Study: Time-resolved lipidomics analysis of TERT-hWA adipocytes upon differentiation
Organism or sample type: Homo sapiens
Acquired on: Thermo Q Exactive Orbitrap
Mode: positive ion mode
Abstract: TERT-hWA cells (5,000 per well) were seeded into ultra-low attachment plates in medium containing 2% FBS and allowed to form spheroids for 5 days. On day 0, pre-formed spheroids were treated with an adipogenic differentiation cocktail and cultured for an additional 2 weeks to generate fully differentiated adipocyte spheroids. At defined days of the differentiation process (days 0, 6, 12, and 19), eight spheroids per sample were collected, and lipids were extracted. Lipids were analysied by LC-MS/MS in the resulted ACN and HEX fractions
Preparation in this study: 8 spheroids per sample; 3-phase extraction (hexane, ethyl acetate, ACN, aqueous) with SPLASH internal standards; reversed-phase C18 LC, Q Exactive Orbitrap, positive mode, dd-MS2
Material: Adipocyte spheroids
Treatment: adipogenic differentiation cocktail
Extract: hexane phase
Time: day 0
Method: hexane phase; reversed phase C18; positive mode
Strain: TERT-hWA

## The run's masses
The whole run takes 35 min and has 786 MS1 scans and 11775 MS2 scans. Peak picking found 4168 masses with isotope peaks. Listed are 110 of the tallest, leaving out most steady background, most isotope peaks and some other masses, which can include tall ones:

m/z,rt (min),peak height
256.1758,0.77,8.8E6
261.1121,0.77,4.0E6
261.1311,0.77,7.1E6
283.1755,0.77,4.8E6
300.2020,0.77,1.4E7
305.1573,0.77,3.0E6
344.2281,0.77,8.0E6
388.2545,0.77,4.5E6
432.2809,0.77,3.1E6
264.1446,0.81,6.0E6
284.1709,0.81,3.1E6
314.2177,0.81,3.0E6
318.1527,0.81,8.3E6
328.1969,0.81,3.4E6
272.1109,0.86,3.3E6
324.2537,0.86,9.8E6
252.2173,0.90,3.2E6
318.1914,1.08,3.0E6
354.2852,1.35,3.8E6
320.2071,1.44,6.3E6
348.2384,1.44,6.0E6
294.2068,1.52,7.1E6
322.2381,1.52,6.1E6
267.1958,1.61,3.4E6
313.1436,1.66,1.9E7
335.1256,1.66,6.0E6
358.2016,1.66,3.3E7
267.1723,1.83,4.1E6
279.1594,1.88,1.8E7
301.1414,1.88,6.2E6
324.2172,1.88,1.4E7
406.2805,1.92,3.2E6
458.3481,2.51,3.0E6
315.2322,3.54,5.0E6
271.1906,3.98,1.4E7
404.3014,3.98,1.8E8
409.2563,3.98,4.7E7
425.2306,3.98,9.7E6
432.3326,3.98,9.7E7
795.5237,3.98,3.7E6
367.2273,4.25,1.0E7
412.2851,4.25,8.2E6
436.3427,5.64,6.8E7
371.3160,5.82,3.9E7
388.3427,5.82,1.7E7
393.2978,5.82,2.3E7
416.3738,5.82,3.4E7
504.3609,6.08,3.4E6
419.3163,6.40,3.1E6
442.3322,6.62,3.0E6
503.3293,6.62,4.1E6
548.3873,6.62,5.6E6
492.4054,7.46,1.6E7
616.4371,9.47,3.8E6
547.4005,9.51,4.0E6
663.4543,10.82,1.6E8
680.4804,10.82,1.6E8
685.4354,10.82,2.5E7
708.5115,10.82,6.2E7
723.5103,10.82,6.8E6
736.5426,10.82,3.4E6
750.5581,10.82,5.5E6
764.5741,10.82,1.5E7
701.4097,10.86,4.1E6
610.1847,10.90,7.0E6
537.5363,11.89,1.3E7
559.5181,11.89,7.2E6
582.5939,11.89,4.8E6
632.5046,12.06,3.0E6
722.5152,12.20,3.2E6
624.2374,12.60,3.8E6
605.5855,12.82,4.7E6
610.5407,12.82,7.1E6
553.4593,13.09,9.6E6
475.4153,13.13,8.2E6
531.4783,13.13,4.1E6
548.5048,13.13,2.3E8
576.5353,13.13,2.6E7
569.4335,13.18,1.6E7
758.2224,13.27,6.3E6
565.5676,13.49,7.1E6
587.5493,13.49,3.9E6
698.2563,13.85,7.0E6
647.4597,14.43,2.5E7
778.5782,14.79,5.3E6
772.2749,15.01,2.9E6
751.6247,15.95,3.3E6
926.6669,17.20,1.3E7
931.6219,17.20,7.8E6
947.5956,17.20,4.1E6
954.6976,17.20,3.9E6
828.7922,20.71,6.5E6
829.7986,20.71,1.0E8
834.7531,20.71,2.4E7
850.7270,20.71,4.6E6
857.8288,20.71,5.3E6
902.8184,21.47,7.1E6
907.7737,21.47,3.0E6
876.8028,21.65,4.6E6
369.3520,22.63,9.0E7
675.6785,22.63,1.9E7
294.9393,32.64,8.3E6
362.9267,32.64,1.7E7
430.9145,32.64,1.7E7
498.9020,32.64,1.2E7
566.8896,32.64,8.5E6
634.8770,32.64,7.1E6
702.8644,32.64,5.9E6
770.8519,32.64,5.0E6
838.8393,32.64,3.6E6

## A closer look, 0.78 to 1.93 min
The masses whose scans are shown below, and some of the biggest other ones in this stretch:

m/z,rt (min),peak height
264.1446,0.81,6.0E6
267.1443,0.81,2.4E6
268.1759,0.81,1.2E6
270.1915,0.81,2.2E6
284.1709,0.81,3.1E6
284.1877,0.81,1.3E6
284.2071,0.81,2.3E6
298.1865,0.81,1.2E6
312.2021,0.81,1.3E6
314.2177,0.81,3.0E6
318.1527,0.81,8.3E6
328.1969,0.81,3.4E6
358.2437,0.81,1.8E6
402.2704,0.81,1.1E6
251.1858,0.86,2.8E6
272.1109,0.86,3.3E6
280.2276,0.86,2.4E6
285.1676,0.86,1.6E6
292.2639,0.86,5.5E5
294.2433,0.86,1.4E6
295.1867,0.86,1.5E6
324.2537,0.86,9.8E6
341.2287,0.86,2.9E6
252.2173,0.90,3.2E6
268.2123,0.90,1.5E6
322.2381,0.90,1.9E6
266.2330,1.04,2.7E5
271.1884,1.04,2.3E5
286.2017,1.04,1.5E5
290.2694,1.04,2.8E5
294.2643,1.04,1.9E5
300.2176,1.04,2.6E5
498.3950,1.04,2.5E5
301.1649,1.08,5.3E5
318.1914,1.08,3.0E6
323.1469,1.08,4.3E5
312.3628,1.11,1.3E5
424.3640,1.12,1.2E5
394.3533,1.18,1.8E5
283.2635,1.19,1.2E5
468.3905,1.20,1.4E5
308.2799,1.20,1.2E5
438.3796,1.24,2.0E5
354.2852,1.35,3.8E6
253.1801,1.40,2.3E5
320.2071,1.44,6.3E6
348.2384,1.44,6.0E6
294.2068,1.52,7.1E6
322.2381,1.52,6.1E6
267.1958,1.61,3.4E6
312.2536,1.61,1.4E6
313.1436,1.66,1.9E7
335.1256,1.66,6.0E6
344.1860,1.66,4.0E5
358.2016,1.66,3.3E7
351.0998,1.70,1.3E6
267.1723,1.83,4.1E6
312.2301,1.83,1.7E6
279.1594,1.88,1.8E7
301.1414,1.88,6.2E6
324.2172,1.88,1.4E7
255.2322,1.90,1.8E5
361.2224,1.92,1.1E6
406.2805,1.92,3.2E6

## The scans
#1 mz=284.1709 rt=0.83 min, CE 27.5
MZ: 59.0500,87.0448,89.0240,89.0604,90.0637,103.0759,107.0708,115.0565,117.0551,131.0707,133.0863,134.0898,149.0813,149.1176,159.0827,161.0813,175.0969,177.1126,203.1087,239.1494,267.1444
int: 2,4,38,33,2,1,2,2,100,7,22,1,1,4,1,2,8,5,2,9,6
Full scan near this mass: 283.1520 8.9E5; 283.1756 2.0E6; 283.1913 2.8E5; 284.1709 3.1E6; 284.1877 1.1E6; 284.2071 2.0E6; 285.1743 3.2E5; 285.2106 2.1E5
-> Likely formula C11H22O7 ([M+NH4]+, ion C11H26NO7+). Confidence 0.99.
Annotated peaks:
- 267.1444 C11H23O7+ loss of NH3
- 239.1494 C10H23O6+ loss of CH3NO
- 177.1126 C8H17O4+
- 175.0969 C8H15O4+
- 133.0863 C6H13O3+
- 131.0707 C6H11O3+
- 117.0551 C5H9O3+
- 89.0604 C4H9O2+
- 89.0240 C3H5O3+
- 87.0448 C4H7O2+
Candidates for C11H22O7 [M+NH4]+, with the chance of each:
- O=COCCOCCOCCOCCOCCO (in silico): 21%
- not listed: 79%

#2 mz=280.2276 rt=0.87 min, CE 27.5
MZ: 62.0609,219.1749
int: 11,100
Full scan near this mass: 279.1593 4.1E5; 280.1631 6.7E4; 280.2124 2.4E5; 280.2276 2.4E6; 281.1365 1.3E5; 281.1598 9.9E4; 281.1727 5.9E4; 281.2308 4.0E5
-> Likely formula C17H29NO2 ([M+H]+, ion C17H30NO2+). Confidence 0.99. Class: Benzene and substituted derivatives.
Annotated peaks:
- 219.1749 C15H23O+ loss of C2H7NO
- 62.0609 C2H8NO+
Candidates for C17H29NO2 [M+H]+, with the chance of each:
- 2,6-ditert-butyl-4-[(2-hydroxyethylamino)methyl]phenol, CC(C)(C)c1cc(CNCCO)cc(C(C)(C)C)c1O: 18%
- not listed: 82%

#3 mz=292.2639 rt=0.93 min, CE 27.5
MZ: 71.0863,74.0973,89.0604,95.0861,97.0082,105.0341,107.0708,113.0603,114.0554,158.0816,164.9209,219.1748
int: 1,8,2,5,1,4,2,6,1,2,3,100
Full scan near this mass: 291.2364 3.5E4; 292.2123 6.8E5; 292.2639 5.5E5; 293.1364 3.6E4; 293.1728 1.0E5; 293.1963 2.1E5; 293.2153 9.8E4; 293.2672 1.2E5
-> The ion is C19H34NO+. Confidence 1.00. Class: Benzene and substituted derivatives.
Annotated peaks:
- 219.1748 C15H23O+ loss of C4H11N
- 105.0341 C7H5O+
- 95.0861 C7H11+
- 74.0973 C4H12N+

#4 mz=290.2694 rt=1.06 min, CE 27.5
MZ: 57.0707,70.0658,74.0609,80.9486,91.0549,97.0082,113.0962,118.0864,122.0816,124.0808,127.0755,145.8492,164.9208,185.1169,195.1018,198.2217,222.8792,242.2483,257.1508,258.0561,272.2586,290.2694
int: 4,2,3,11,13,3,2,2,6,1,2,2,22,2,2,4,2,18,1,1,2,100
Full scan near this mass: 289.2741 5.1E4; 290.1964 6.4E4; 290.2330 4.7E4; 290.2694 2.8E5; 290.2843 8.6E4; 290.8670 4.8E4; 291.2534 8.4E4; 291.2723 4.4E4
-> The ion is C16H36NO3+. Confidence 0.95. The spectrum may be mixed.
Annotated peaks:
- 290.2694 C16H36NO3+ precursor
- 272.2586 C16H34NO2+ loss of H2O
- 242.2483 C15H32NO+ loss of CH4O2
- 198.2217 C13H28N+ loss of C3H8O3
- 127.0755 C7H11O2+
- 122.0816 C4H12NO3+
- 118.0864 C5H12NO2+
- 113.0962 C7H13O+
- 91.0549 C7H7+
- 74.0609 C3H8NO+
- 70.0658 C4H8N+
- 57.0707 C4H9+

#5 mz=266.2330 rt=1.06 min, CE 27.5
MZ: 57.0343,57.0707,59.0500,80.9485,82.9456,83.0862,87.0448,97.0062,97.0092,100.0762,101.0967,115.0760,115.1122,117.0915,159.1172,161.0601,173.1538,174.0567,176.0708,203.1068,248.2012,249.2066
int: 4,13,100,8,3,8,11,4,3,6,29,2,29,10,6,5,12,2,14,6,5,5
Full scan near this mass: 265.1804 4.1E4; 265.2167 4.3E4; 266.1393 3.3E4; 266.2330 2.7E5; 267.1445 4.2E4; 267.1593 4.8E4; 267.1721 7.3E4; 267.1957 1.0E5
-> Tentatively Tri(propylene glycol) butyl ether, CCCCOCC(C)OCC(C)OCC(C)O or a related isomer (C13H28O4, [M+NH4]+). Confidence 0.53.
Annotated peaks:
- 249.2066 C13H29O4+ loss of NH3
- 173.1538 C10H21O2+
- 117.0915 C6H13O2+
- 115.1122 C7H15O+
- 101.0967 C6H13O+
- 87.0448 C4H7O2+
- 83.0862 C6H11+
- 59.0500 C3H7O+
- 57.0707 C4H9+
Candidates for C13H28O4 [M+NH4]+, with the chance of each:
- Tri(propylene glycol) butyl ether, CCCCOCC(C)OCC(C)OCC(C)O: 35%
- 3-[3-(3-butoxypropoxy)propoxy]propan-1-ol, CCCCOCCCOCCCOCCCO: 14%
- not listed: 51%

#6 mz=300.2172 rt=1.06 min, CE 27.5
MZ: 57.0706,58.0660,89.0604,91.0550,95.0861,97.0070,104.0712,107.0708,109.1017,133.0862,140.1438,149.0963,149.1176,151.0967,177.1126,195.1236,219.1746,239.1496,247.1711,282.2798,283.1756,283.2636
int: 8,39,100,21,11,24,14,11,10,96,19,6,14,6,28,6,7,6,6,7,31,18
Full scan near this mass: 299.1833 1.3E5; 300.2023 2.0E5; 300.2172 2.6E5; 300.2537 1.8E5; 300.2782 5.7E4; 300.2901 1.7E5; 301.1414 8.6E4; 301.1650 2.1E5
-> Tentative composition C16H30NO4+. Confidence 0.81. The spectrum may be mixed.
Annotated peaks:
- 219.1746 C15H23O+
- 151.0967 C6H15O4+
- 149.1176 C7H17O3+
- 149.0963 C10H13O+
- 109.1017 C8H13+
- 107.0708 C4H11O3+
- 95.0861 C7H11+
- 91.0550 C7H7+
- 57.0706 C4H9+

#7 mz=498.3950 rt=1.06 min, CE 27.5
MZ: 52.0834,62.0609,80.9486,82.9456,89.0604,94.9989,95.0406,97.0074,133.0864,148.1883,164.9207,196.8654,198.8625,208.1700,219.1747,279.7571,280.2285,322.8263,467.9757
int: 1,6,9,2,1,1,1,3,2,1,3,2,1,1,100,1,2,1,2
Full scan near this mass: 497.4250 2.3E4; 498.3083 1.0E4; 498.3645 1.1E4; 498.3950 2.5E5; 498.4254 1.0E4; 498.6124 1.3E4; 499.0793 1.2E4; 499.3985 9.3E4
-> Ranked ion formulas (unconfirmed): C32H52NO3+, score 0.68. Assuming C32H52NO3+: peaks explained: 219.1747 C15H23O+, 62.0609 C2H8NO+.

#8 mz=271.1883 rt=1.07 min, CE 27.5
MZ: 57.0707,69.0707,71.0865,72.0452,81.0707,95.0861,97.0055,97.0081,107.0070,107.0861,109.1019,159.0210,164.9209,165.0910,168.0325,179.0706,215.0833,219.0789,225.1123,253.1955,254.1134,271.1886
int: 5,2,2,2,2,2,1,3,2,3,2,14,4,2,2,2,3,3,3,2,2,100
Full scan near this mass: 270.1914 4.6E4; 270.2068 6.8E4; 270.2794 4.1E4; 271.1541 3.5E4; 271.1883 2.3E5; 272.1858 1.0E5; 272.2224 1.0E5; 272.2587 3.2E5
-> Appears at about the same time as scan 5, and together they fit one molecule, C13H28O4, as [M+NH4]+ there and [M+Na]+ here. Going by this scan only: Unknown.

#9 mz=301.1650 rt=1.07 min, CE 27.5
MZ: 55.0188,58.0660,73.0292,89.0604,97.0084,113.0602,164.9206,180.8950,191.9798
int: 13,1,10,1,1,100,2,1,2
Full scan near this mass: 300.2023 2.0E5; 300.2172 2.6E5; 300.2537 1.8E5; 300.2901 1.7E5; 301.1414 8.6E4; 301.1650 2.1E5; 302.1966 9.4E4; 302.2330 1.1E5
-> Tentative composition C15H25O6+. Confidence 0.66. The spectrum may be mixed.
Annotated peaks:
- 113.0602 C6H9O2+
- 73.0292 C3H5O2+
- 55.0188 C3H3O+

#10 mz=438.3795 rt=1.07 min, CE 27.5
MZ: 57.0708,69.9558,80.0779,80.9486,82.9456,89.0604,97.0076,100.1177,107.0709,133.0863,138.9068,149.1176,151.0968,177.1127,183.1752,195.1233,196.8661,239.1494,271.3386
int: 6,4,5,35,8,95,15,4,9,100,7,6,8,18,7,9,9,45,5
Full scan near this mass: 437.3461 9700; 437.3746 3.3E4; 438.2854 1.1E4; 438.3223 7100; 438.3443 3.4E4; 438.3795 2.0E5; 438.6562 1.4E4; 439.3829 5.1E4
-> Likely formula C23H48O6 ([M+NH4]+, ion C23H52NO6+). Confidence 0.89.
Annotated peaks:
- 239.1494 C10H23O6+
- 195.1233 C8H19O5+
- 183.1752 C12H23O+
- 151.0968 C6H15O4+
- 149.1176 C7H17O3+
- 107.0709 C4H11O3+
- 57.0708 C4H9+

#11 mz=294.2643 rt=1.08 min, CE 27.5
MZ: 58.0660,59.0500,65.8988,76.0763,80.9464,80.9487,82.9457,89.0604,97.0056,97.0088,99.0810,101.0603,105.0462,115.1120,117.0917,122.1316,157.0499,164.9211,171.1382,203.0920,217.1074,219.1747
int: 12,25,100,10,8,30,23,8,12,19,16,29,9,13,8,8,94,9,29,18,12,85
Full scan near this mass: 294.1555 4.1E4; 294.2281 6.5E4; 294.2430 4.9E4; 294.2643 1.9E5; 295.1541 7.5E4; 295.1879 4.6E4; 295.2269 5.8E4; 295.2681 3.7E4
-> Tentative composition C15H36NO4+. Some main peaks are unassigned, so the spectrum may be mixed. The spectrum may be mixed.

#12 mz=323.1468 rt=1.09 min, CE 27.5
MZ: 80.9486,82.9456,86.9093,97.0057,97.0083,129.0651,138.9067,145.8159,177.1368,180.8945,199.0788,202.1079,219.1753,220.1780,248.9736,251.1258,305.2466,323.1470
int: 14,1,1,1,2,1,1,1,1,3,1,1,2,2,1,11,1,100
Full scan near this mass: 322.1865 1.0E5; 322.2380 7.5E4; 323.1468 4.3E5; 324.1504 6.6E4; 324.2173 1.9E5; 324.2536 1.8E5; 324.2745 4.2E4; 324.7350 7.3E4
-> Elutes with scan 9, and together they fit one molecule, C15H24O6, as [M+H]+ there and [M+Na]+ here. So this ion is probably C15H24NaO6+.

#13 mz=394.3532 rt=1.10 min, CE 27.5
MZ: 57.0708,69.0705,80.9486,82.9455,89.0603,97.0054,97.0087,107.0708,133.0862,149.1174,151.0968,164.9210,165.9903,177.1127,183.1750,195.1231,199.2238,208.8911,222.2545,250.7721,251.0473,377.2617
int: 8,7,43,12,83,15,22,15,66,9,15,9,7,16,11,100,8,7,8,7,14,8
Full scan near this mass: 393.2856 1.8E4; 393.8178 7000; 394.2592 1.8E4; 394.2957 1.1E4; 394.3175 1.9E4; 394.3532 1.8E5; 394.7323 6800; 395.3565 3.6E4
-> Likely formula C21H44O5 ([M+NH4]+, ion C21H48NO5+). Confidence 0.89.
Annotated peaks:
- 195.1231 C8H19O5+
- 183.1750 C12H23O+
- 151.0968 C6H15O4+
- 149.1174 C7H17O3+
- 107.0708 C4H11O3+
- 69.0705 C5H9+
- 57.0708 C4H9+
Candidates for C21H44O5 [M+NH4]+, with the chance of each:
- 2-[2-[2-(2-tridecoxyethoxy)ethoxy]ethoxy]ethanol, CCCCCCCCCCCCCOCCOCCOCCOCCO: 23%
- CCCCCCCCCCCC(C)OCCOCCOCCOCCO (in silico): 4%
- not listed: 73%

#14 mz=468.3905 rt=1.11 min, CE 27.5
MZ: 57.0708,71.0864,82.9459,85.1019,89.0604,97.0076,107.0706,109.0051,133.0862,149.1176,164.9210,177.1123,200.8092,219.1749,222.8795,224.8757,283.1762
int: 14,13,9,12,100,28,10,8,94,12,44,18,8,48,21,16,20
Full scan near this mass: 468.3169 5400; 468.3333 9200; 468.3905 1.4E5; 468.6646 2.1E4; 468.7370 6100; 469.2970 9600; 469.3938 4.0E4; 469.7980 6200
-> Tentatively Hexaethylene glycol monododecyl ether, CCCCCCCCCCCCOCCOCCOCCOCCOCCOCCO or a related isomer (C24H50O7, [M+NH4]+). Confidence 0.63.
Annotated peaks:
- 283.1762 C12H27O7+
- 219.1749 C15H23O+
- 149.1176 C7H17O3+
- 107.0706 C4H11O3+
- 85.1019 C6H13+
- 71.0864 C5H11+
- 57.0708 C4H9+

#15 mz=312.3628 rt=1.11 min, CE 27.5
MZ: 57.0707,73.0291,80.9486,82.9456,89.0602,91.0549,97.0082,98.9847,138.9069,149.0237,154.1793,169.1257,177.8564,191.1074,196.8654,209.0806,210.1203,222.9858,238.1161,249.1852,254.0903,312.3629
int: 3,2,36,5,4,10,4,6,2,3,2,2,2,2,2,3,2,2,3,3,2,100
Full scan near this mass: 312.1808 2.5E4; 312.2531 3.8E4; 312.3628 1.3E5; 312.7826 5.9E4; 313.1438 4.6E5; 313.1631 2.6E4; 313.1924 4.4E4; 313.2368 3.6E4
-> Low-mass fragments fit 91.0549 C7H7+, 89.0602 C4H9O2+. Often a marker: 91.0549 (benzyl or tropylium); isomers are possible. The spectrum may be mixed.

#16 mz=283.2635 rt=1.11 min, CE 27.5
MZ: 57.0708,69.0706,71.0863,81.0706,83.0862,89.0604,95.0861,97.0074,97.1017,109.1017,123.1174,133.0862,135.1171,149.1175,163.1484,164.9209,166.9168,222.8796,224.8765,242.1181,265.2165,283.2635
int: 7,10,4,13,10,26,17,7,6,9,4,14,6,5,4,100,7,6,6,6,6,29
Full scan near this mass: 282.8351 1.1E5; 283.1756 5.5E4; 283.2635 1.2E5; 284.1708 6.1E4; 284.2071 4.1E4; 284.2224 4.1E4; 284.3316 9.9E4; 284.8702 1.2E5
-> The ion is C18H35O2+. This scan alone may not settle the call. The spectrum may be mixed.

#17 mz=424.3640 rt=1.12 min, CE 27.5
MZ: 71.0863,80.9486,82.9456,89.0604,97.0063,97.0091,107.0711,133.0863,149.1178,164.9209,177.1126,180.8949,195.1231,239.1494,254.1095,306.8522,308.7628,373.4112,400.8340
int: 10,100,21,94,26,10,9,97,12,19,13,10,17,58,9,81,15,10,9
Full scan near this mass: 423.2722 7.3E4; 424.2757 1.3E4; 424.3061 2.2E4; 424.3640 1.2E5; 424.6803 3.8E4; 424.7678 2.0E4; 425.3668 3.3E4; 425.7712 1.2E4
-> The ion is C22H50NO6+. Confidence 0.98.
Annotated peaks:
- 239.1494 C10H23O6+
- 195.1231 C8H19O5+
- 149.1178 C7H17O3+
- 107.0711 C4H11O3+
- 71.0863 C5H11+

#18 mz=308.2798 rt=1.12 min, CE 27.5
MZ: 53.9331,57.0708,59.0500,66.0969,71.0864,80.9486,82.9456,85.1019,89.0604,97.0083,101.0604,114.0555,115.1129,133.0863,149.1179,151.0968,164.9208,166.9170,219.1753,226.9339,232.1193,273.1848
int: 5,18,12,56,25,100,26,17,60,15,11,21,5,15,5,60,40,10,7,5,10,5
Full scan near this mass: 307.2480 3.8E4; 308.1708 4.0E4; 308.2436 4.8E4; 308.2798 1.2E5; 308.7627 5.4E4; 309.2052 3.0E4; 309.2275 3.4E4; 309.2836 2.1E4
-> Likely formula C16H34O4 ([M+NH4]+, ion C16H38NO4+). Some main peaks are unassigned, so the spectrum may be mixed. The spectrum may be mixed.

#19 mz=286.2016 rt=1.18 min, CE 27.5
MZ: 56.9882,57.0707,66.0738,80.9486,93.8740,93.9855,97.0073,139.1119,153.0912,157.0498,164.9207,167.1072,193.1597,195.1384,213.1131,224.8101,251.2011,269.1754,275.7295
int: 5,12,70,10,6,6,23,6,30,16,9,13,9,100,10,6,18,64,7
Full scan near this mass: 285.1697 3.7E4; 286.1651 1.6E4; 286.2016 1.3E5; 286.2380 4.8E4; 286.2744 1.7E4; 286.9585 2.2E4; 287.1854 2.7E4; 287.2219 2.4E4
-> Likely formula C15H24O4 ([M+NH4]+, ion C15H28NO4+). Confidence 0.95.
Annotated peaks:
- 269.1754 C15H25O4+ loss of NH3
- 213.1131 C11H17O4+ loss of C4H11N
- 195.1384 C12H19O2+ loss of C3H9NO2
- 193.1597 C13H21O+ loss of C2H7NO3
- 167.1072 C10H15O2+
- 157.0498 C7H9O4+
- 153.0912 C9H13O2+
- 139.1119 C9H15O+
- 57.0707 C4H9+

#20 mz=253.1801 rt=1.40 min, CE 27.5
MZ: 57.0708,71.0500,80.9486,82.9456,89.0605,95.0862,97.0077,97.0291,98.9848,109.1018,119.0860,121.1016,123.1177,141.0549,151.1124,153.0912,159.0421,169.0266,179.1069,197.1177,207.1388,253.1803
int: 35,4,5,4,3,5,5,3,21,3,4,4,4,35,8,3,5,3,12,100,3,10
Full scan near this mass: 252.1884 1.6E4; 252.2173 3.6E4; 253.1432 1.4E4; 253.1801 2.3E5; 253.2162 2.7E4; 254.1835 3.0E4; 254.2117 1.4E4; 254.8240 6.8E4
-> Likely formula C15H24O3 ([M+H]+, ion C15H25O3+). Confidence 0.96.
Annotated peaks:
- 253.1803 C15H25O3+ precursor
- 197.1177 C11H17O3+ loss of C4H8
- 179.1069 C11H15O2+ loss of C4H10O
- 151.1124 C10H15O+
- 141.0549 C7H9O3+
- 95.0862 C7H11+
- 71.0500 C4H7O+
- 57.0708 C4H9+

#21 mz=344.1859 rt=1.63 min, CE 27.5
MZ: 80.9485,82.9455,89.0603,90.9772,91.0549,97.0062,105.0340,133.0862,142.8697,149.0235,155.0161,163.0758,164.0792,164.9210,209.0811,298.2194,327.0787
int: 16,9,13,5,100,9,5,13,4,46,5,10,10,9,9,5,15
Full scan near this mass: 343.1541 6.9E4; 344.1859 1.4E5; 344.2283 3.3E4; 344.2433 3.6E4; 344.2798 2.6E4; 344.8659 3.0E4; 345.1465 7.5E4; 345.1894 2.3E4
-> Likely formula C20H22O4 ([M+NH4]+, ion C20H26NO4+). Confidence 0.92.
Annotated peaks:
- 209.0811 C11H13O4+
- 163.0758 C10H11O2+
- 149.0235 C8H5O3+
- 105.0340 C7H5O+
- 91.0549 C7H7+
Candidates for C20H22O4 [M+NH4]+, with the chance of each:
- 3-O-(1-phenylpropyl) 1-O-propyl benzene-1,3-dicarboxylate, CCCOC(=O)c1cccc(C(=O)OC(CC)c2ccccc2)c1: 5%
- bis(1-phenylpropyl), CCC(OC(=O)C(=O)OC(CC)c1ccccc1)c1ccccc1: 4%
- CCCOC(=O)c1ccccc1C(=O)OC(CC)c1ccccc1 (in silico): 3%
- not listed: 88%

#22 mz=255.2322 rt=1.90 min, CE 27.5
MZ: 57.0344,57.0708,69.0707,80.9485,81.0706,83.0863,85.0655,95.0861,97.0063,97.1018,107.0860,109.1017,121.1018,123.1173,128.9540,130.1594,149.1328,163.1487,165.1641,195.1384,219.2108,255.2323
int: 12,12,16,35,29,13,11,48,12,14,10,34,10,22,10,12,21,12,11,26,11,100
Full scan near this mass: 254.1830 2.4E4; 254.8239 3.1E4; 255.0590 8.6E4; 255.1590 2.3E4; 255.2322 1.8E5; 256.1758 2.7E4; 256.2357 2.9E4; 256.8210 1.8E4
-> The ion is C16H31O2+. Confidence 1.00.
Annotated peaks:
- 255.2323 C16H31O2+ precursor
- 219.2108 C16H27+ loss of 2 H2O
- 165.1641 C12H21+ loss of C4H10O2
- 123.1173 C9H15+
- 121.1018 C9H13+
- 109.1017 C8H13+
- 107.0860 C8H11+
- 97.1018 C7H13+
- 95.0861 C7H11+
- 85.0655 C5H9O+
- 83.0863 C6H11+
- 81.0706 C6H9+
- 69.0707 C5H9+
- 57.0708 C4H9+
- 57.0344 C3H5O+

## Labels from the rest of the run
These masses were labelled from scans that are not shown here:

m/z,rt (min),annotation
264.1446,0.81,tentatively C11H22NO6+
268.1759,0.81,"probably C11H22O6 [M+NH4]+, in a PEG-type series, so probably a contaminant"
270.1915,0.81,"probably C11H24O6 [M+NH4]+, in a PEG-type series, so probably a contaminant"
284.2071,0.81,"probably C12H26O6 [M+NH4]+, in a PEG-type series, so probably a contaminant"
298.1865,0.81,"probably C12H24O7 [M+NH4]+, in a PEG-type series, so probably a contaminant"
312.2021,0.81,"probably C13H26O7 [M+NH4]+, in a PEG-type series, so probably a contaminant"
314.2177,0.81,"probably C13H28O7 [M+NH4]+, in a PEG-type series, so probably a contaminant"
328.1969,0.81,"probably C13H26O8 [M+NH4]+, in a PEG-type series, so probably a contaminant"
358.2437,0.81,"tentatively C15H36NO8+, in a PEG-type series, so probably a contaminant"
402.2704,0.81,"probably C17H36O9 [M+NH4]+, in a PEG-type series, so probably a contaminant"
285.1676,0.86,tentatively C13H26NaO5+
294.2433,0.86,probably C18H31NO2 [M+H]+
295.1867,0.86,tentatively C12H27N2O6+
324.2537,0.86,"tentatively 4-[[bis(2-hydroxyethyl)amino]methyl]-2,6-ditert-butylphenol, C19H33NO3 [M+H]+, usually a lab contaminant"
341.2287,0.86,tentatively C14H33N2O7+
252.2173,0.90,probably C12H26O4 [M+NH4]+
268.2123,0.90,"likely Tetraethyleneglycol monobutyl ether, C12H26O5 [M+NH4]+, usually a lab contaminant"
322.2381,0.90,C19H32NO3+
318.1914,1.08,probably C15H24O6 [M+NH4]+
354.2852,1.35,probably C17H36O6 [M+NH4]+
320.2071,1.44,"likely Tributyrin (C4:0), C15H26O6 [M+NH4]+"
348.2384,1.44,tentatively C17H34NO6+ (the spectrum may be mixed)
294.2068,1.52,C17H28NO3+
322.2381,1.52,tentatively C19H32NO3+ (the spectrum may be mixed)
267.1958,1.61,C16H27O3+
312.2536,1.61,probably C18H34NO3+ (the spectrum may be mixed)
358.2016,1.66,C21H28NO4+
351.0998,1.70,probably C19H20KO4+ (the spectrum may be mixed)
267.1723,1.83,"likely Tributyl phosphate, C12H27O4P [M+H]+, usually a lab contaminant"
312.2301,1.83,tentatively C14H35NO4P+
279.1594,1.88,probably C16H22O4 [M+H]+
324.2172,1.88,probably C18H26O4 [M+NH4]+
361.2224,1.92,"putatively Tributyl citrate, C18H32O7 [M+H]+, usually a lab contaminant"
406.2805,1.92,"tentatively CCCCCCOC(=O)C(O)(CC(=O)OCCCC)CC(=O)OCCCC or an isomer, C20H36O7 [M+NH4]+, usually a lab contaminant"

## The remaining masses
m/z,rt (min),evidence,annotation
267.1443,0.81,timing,"probably [M+H]+ of the molecule that gives 284.1709 (C11H22O7), in a PEG-type series, so probably a contaminant"
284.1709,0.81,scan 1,"probably C11H22O7 [M+NH4]+, in a PEG-type series, so probably a contaminant"
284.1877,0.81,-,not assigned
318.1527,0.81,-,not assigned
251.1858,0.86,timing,"probably [M+H]+ of the molecule that gives 268.2123 (likely Tetraethyleneglycol monobutyl ether), usually a lab contaminant"
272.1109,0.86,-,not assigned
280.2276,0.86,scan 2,probably C17H29NO2 [M+H]+
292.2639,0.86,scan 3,C19H34NO+
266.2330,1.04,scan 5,"tentatively Tri(propylene glycol) butyl ether or an isomer, C13H28O4 [M+NH4]+, usually a lab contaminant"
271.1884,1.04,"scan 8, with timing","probably [M+Na]+ of the molecule that gives 266.2330 (tentatively Tri(propylene glycol) butyl ether or an isomer), usually a lab contaminant"
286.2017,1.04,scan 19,probably C15H24O4 [M+NH4]+
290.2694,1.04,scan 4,C16H36NO3+ (the spectrum may be mixed)
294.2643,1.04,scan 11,tentatively C15H36NO4+ (the spectrum may be mixed)
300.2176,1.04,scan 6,tentatively C16H30NO4+ (the spectrum may be mixed)
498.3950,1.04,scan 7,not assigned
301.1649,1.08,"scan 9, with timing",probably [M+H]+ of the molecule that gives 318.1914 (C15H24O6)
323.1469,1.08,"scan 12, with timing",probably [M+Na]+ of the molecule that gives 318.1914 (C15H24O6)
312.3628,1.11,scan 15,not assigned
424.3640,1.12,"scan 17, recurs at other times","C22H50NO6+ (perhaps background, or a peak's tail)"
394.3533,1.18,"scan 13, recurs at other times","probably C21H44O5 [M+NH4]+ (perhaps background, or a peak's tail)"
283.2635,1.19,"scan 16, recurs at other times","probably C18H35O2+ (the spectrum may be mixed) (perhaps background, or a peak's tail)"
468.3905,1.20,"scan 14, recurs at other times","tentatively Hexaethylene glycol monododecyl ether or an isomer, C24H50O7 [M+NH4]+, usually a lab contaminant (perhaps background, or a peak's tail)"
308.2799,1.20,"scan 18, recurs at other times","probably C16H34O4 [M+NH4]+ (the spectrum may be mixed) (perhaps background, or a peak's tail)"
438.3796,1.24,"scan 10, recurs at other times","probably C23H48O6 [M+NH4]+ (perhaps background, or a peak's tail)"
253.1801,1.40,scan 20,probably C15H24O3 [M+H]+
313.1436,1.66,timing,probably [M+H]+ of the molecule that gives 351.0998 (C19H20O4)
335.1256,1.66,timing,probably [M+Na]+ of the molecule that gives 351.0998 (C19H20O4)
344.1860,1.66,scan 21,probably C20H22O4 [M+NH4]+
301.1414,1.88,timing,probably [M+Na]+ of the molecule that gives 279.1594 (C16H22O4)
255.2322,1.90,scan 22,C16H31O2+

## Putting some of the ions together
- At 0.81 min, 2 masses probably come from one molecule, C11H22O7, in a PEG-type series, so probably a contaminant: 284.1709 [M+NH4]+ and 267.1443 [M+H]+.
- At 0.90 min, 2 masses probably come from one molecule, likely Tetraethyleneglycol monobutyl ether (C12H26O5), usually a lab contaminant: 268.2123 [M+NH4]+ and 251.1858 [M+H]+.
- At 1.04 min, 2 masses probably come from one molecule, tentatively Tri(propylene glycol) butyl ether or an isomer (C13H28O4), usually a lab contaminant: 266.2330 [M+NH4]+ and 271.1884 [M+Na]+.
- At 1.08 min, 3 masses probably come from one molecule, C15H24O6: 318.1914 [M+NH4]+, 301.1649 [M+H]+ and 323.1469 [M+Na]+.
- At 1.70 min, 3 masses probably come from one molecule, C19H20O4: 351.0998 [M+K]+, 313.1436 [M+H]+ and 335.1256 [M+Na]+.
- At 1.88 min, 2 masses probably come from one molecule, C16H22O4: 279.1594 [M+H]+ and 301.1414 [M+Na]+.